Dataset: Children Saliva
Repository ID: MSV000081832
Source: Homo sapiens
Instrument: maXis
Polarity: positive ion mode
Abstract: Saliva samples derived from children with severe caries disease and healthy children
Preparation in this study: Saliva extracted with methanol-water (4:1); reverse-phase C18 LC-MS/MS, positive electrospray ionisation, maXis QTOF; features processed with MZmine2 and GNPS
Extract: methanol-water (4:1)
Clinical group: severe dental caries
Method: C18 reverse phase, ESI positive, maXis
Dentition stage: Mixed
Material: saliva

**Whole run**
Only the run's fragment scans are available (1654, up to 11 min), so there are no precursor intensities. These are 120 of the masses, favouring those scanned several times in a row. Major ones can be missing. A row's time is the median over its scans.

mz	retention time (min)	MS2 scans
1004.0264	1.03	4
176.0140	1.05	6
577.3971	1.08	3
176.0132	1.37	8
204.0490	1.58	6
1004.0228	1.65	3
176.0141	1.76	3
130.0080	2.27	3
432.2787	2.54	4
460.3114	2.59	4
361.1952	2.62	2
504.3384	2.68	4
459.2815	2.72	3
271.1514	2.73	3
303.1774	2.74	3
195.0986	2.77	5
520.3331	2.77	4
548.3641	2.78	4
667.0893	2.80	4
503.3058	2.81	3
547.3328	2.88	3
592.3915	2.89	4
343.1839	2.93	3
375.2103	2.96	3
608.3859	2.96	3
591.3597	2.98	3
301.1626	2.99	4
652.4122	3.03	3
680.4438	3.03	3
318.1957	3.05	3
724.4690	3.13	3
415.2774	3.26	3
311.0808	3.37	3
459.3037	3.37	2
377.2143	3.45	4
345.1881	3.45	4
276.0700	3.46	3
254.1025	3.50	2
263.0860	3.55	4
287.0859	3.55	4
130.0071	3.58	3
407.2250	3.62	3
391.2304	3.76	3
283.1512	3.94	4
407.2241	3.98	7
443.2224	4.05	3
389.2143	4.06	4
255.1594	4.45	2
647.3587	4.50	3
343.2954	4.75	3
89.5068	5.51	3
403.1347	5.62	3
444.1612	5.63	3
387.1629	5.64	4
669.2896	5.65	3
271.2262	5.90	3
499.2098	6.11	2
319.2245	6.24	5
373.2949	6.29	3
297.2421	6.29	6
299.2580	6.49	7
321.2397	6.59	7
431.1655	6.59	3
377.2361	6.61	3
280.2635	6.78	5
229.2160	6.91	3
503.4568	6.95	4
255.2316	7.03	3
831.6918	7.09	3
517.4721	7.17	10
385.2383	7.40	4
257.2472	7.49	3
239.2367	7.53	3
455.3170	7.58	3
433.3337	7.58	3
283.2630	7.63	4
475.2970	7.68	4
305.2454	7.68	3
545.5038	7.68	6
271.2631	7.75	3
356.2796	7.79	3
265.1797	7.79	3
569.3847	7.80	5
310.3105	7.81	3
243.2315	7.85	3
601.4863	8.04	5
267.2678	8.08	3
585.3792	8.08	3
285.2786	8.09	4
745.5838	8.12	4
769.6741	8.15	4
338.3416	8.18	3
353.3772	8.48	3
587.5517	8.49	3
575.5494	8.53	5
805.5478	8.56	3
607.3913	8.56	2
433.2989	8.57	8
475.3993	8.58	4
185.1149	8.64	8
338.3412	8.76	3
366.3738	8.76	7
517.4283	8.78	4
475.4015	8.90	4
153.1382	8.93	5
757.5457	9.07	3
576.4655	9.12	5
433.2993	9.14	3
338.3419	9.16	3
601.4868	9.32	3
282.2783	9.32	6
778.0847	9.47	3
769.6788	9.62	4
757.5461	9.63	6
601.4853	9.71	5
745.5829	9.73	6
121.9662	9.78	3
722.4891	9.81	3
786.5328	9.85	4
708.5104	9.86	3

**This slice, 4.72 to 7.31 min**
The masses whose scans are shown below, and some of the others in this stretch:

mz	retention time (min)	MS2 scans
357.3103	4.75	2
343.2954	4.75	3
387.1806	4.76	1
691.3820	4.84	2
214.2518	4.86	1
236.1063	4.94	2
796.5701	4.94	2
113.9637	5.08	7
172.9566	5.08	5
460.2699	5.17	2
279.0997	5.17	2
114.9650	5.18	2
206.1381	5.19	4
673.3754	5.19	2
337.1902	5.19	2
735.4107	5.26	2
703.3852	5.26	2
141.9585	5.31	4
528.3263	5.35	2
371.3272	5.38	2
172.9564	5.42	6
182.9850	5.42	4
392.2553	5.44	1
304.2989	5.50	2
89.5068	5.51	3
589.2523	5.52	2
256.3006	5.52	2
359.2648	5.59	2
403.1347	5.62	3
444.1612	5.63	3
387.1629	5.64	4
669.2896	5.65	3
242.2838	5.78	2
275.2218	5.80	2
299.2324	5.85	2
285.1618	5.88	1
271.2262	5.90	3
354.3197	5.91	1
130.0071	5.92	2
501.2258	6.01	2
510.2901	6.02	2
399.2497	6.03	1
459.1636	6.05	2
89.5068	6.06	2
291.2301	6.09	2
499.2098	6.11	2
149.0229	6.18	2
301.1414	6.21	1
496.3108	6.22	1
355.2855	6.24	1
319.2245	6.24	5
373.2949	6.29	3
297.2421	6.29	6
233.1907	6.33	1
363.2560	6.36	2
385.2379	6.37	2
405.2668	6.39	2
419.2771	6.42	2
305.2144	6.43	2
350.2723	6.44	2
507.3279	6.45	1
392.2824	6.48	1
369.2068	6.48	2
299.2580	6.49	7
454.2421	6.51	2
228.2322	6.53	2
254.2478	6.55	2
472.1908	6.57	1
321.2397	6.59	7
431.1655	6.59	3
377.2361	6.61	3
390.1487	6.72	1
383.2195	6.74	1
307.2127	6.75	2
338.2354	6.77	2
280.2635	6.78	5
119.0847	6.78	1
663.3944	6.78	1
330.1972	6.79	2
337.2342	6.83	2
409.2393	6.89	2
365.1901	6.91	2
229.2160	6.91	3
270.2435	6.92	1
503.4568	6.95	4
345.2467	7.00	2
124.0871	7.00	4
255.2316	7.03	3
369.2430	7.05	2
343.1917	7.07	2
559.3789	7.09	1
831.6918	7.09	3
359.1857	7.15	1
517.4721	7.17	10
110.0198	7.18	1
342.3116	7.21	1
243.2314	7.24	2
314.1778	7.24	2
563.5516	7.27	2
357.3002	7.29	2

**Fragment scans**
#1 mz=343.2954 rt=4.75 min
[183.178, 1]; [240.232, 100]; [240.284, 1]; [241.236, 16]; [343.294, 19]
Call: The ion is C19H39N2O3+. Estimated probability 1.00. Class: Carboxylic acids and derivatives.
Peak formulas, by exact mass:
- 343.294: precursor
- 240.232: C15H30NO+

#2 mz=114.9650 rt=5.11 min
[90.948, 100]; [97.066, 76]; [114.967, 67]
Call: Reads as inorganic or metal-containing ion. This scan alone may not settle the call. Estimated probability 0.69.

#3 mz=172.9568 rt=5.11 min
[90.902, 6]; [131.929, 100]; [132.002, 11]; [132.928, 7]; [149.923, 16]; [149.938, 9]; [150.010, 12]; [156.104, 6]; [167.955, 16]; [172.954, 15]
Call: Reads as inorganic or metal-containing ion. This scan alone may not settle the call. Estimated probability 0.78.

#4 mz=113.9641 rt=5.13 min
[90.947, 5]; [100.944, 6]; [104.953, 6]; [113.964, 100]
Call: Reads as inorganic or metal-containing ion. This scan alone may not settle the call. Estimated probability 0.64.

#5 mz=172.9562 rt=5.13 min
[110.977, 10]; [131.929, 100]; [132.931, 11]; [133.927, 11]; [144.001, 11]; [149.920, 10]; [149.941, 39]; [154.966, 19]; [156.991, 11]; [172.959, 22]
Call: Reads as inorganic or metal-containing ion. Estimated probability 0.80.

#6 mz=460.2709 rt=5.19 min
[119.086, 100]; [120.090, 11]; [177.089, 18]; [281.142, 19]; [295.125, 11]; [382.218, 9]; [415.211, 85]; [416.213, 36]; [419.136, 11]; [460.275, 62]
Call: Neutral losses: C2H7N to 415.211. Fragments with one fitting formula: 119.086 C9H11+. Formula: undetermined. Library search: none.

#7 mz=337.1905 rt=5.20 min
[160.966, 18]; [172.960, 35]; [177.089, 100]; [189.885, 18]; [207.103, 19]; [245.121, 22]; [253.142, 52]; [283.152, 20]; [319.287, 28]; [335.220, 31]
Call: Best ion formula, uncertain: C21H25N2O2+. Some main peaks are unassigned, so the spectrum may be mixed.

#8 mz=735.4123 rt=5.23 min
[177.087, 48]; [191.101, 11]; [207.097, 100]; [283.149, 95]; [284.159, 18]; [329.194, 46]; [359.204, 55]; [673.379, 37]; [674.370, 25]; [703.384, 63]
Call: Neutral losses: CH4O to 703.384. Formula: undetermined. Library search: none.

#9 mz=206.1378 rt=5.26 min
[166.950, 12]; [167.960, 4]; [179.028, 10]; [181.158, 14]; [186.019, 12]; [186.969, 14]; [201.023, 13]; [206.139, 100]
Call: Best ion formula, uncertain: C9H20NO4+. This scan alone may not settle the call.

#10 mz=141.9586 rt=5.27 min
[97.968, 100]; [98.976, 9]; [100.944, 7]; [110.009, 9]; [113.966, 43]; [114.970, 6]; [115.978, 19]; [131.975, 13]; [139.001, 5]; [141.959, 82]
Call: Reads as inorganic or metal-containing ion. Estimated probability 0.80.

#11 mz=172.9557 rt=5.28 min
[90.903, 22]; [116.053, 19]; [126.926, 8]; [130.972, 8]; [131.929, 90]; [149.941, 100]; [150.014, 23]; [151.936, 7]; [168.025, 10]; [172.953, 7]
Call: Reads as inorganic or metal-containing ion. Estimated probability 0.80.

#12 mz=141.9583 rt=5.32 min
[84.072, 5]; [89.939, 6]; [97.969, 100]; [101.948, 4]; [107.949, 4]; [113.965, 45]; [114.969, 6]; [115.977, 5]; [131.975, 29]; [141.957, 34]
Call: Reads as inorganic or metal-containing ion. Estimated probability 0.80.

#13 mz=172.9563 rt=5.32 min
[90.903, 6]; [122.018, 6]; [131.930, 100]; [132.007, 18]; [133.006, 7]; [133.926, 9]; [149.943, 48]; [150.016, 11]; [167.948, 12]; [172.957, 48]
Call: Reads as inorganic or metal-containing ion. Estimated probability 0.80.

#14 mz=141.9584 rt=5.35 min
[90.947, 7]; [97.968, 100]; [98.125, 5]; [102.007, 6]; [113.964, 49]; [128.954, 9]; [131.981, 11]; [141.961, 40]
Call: Reads as inorganic or metal-containing ion. Estimated probability 0.80.

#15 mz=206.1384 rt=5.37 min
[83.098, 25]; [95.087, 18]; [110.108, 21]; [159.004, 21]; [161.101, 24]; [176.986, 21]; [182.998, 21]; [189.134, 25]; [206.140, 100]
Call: The ion is C9H20NO4+. This scan alone may not settle the call.

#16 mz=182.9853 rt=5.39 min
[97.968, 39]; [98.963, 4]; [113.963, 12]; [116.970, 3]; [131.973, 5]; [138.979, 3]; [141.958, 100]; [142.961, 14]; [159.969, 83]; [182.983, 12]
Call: Reads as inorganic or metal-containing ion. Estimated probability 0.80.

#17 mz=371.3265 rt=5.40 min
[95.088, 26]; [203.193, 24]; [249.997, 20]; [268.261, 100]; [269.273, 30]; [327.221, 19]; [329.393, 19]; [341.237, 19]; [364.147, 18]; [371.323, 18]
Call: Best ion formula, uncertain: C21H43N2O3+. Some main peaks are unassigned, so the spectrum may be mixed.

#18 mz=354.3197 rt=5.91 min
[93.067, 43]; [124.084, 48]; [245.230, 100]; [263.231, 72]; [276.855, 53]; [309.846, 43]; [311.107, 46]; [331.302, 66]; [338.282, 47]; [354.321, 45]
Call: Formula: undetermined. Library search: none.

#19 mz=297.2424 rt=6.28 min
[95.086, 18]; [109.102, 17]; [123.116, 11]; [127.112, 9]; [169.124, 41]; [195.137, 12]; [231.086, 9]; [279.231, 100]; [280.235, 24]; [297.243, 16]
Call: The ion is C18H33O3+. Estimated probability 1.00.
Peak formulas, by exact mass:
- 297.243: precursor
- 279.231: C18H31O2+ (H2O lost)
- 195.137: C12H19O2+
- 127.112: C8H15O+
- 123.116: C9H15+
- 109.102: C8H13+
- 95.086: C7H11+

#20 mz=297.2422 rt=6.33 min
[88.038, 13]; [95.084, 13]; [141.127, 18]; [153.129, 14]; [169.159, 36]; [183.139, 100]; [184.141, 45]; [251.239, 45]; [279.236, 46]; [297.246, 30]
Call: The ion is C18H33O3+. Estimated probability 0.99.
Peak formulas, by exact mass:
- 183.139: C11H19O2+
- 169.159: C11H21O+
- 141.127: C9H17O+
- 95.084: C7H11+

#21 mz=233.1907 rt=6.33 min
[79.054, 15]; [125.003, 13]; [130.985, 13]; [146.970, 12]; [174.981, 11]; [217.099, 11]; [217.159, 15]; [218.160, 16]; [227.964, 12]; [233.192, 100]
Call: Best ion formula, uncertain: C16H25O+. The call may need more than this one scan.

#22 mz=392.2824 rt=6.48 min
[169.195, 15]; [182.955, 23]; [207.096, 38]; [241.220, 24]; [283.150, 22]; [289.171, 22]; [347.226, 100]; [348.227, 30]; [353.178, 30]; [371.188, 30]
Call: Neutral losses: C2H7N to 347.226. Fragments with one fitting formula: 169.195 C12H25+. Formula: undetermined. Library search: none.

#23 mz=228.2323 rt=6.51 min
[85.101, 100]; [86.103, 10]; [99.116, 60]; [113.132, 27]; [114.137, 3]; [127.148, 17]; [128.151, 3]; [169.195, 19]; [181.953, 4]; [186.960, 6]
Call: The ion is C14H30NO+. Estimated probability 1.00.
Peak formulas, by exact mass:
- 169.195: C12H25+ (C2H5NO lost)
- 127.148: C9H19+
- 113.132: C8H17+
- 99.116: C7H15+
- 85.101: C6H13+

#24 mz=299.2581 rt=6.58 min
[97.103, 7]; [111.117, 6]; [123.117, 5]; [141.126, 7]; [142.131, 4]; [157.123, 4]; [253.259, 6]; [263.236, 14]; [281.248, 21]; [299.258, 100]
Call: The ion is C18H35O3+. Estimated probability 1.00.
Peak formulas, by exact mass:
- 299.258: precursor
- 281.248: C18H33O2+ (H2O lost)
- 263.236: C18H31O+ (2 H2O lost)
- 157.123: C9H17O2+
- 141.126: C9H17O+
- 123.117: C9H15+
- 111.117: C8H15+

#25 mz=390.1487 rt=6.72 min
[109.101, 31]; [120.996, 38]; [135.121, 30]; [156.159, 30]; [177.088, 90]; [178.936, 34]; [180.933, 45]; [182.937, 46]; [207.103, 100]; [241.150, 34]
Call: Best ion formula, uncertain: C19H24N3O4S+. Some main peaks are unassigned, so the spectrum may be mixed.

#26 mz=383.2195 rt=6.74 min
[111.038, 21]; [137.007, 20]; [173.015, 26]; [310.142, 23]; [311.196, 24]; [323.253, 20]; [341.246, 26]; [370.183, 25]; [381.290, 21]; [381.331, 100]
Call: Best ion formula, uncertain: C22H32NaO4+. Another ion of the same compound would help confirm this. Some main peaks are unassigned, so the spectrum may be mixed.

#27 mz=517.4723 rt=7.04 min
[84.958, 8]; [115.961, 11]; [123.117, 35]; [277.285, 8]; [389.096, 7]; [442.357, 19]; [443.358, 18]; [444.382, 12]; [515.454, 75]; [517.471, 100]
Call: Fragments with one fitting formula: 123.117 C9H15+. Candidate ion formulas, none certain: C33H61N2O2+, score 0.12. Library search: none.

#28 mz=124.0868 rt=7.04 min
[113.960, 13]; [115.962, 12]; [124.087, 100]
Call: Best ion formula, uncertain: C6H10N3+. This scan alone may not settle the call.

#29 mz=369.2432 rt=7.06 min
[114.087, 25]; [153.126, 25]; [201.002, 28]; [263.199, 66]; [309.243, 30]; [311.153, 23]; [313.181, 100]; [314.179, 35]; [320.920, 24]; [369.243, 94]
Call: Best ion formula, uncertain: C24H33O3+.

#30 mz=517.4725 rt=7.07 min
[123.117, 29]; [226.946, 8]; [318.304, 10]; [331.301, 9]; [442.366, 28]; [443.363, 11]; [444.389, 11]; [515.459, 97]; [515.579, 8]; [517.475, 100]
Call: Fragments with one fitting formula: 123.117 C9H15+. Candidate ion formulas, none certain: C33H61N2O2+, score 0.17. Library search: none.

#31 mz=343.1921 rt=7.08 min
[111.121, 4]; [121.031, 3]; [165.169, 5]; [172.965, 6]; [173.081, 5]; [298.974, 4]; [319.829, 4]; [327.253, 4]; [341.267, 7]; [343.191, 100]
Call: The ion is C16H32NaO4S+. Another ion of the same compound would help confirm this.

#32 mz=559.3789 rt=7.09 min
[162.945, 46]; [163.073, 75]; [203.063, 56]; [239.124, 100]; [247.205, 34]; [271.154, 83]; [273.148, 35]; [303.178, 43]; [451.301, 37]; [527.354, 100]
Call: Neutral losses: CH4O to 527.354. Formula: undetermined. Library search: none.

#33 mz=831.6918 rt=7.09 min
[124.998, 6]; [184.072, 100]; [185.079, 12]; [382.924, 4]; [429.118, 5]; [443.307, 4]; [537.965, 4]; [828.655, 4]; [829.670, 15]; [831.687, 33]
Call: Best ion formula, uncertain: C47H96N2O7P+. This scan alone may not settle the call. Estimated probability 0.74.
Peak formulas, by exact mass:
- 831.687: precursor
- 184.072: C5H15NO4P+
- 124.998: C4HN2O3+

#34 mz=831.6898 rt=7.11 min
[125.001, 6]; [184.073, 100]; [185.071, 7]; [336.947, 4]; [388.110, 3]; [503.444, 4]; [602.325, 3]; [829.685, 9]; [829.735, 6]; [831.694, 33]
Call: Best ion formula, uncertain: C47H96N2O7P+. This scan alone may not settle the call. Estimated probability 0.71.
Peak formulas, by exact mass:
- 831.694: precursor
- 184.073: C5H15NO4P+

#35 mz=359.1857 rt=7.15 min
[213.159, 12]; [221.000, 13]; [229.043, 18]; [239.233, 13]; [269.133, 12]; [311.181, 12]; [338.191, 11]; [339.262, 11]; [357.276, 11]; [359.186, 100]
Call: Neutral losses: CH4S to 311.181. Formula: undetermined. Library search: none.

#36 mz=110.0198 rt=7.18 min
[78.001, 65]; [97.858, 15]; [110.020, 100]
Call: Reads as inorganic or metal-containing ion. This scan alone may not settle the call. Estimated probability 0.79.

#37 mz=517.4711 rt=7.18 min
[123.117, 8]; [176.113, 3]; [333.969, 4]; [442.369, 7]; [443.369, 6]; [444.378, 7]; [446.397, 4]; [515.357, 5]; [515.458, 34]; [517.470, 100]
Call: Fragments with one fitting formula: 123.117 C9H15+. Candidate ion formulas, none certain: C33H61N2O2+, score 0.13. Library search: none.

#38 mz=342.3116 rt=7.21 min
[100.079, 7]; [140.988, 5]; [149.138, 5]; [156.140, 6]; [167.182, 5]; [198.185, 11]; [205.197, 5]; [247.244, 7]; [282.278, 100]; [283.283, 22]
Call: Best ion formula, uncertain: C19H40N3O2+. Estimated probability 0.53.
Peak formulas, by exact mass:
- 282.278: C18H36NO+ (CH4N2O lost)
- 198.185: C12H24NO+

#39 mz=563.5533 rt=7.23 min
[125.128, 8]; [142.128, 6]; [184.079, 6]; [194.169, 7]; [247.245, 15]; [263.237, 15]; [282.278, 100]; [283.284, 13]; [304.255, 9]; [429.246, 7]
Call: The ion is C36H71N2O2+. This scan alone may not settle the call. Estimated probability 0.96.
Peak formulas, by exact mass:
- 282.278: C18H36NO+
- 263.237: C18H31O+

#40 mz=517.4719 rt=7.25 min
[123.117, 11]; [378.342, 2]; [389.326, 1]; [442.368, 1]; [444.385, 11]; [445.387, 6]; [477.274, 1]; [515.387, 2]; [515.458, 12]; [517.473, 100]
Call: Fragments with one fitting formula: 123.117 C9H15+. Candidate ion formulas, none certain: C33H61N2O2+, score 0.24. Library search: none.

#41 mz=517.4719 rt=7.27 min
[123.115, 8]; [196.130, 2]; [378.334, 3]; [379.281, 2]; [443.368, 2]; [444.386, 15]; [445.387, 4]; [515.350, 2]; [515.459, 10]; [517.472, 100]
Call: Formula: undetermined. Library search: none.

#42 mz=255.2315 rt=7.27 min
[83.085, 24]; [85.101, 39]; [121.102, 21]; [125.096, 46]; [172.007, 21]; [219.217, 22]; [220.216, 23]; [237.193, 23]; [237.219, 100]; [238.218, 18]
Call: C16H31O2+; most likely C16H30O2 as [M+H]+. No structure assigned.

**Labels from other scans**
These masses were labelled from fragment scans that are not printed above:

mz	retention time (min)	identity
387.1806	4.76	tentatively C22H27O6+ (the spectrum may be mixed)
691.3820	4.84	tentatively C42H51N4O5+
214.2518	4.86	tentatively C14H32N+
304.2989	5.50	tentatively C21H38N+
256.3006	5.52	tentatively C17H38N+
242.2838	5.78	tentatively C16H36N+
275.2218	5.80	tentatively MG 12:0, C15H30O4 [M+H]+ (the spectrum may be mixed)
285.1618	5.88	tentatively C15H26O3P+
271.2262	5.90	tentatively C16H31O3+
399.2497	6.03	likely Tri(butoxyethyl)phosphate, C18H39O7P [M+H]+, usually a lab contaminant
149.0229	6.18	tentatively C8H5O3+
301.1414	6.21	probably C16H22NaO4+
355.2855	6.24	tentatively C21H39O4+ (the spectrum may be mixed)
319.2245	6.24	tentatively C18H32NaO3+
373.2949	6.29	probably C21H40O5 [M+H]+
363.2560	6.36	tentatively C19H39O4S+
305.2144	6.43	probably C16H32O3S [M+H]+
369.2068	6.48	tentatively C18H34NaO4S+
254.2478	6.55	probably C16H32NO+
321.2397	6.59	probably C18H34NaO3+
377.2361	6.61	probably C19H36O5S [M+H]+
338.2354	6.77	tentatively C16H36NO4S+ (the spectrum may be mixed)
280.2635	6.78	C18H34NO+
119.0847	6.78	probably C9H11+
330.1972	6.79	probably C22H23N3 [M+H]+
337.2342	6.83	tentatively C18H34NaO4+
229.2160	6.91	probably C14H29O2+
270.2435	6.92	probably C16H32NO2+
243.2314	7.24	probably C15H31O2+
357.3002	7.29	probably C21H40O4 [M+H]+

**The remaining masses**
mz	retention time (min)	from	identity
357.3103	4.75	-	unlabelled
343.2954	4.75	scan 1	C19H39N2O3+
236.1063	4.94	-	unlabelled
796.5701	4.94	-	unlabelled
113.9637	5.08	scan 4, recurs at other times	probably an inorganic or metal-containing ion (perhaps background, or a peak's tail)
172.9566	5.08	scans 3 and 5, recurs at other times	probably an inorganic or metal-containing ion (perhaps background, or a peak's tail)
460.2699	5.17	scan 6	unlabelled
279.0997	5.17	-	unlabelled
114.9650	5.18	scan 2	probably an inorganic or metal-containing ion
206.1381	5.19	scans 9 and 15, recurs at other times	tentatively C9H20NO4+ (perhaps background, or a peak's tail)
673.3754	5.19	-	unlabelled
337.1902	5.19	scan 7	tentatively C21H25N2O2+ (the spectrum may be mixed)
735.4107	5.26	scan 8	unlabelled
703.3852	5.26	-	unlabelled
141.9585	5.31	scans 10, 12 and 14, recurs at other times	probably an inorganic or metal-containing ion (perhaps background, or a peak's tail)
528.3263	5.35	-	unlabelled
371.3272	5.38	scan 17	tentatively C21H43N2O3+ (the spectrum may be mixed)
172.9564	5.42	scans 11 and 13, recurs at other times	probably an inorganic or metal-containing ion (perhaps background, or a peak's tail)
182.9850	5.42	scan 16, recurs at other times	probably an inorganic or metal-containing ion (perhaps background, or a peak's tail)
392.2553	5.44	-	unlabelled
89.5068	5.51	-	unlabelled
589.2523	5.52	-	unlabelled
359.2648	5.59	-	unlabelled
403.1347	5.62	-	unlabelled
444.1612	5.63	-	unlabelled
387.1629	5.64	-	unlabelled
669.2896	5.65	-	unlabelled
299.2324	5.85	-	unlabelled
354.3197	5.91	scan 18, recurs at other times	unlabelled (perhaps background, or a peak's tail)
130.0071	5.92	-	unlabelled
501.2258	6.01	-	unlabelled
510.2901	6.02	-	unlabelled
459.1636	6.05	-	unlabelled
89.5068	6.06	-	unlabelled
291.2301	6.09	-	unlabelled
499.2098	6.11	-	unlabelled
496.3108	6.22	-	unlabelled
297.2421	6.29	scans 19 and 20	C18H33O3+
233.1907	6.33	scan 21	tentatively C16H25O+
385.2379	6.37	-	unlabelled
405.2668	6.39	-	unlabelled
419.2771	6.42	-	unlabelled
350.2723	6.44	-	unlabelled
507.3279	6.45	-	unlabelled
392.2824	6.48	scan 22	unlabelled
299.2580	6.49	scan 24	C18H35O3+
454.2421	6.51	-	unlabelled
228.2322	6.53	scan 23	C14H30NO+
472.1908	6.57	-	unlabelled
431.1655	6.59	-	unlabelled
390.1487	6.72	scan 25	tentatively C19H24N3O4S+ (the spectrum may be mixed)
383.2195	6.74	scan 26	tentatively C22H32NaO4+ (the spectrum may be mixed)
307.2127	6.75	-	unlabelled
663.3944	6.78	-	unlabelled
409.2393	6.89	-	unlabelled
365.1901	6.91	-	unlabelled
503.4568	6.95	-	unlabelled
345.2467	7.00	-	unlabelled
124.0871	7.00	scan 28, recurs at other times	tentatively C6H10N3+ (perhaps background, or a peak's tail)
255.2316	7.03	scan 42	probably C16H30O2 [M+H]+
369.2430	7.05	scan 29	tentatively C24H33O3+
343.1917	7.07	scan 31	probably C16H32NaO4S+
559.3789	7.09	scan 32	unlabelled
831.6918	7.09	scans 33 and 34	tentatively C47H96N2O7P+
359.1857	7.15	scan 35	unlabelled
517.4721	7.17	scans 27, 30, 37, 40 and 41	unlabelled
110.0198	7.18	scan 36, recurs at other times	probably an inorganic or metal-containing ion (perhaps background, or a peak's tail)
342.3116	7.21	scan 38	tentatively C19H40N3O2+
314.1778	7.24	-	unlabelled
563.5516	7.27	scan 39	probably C36H71N2O2+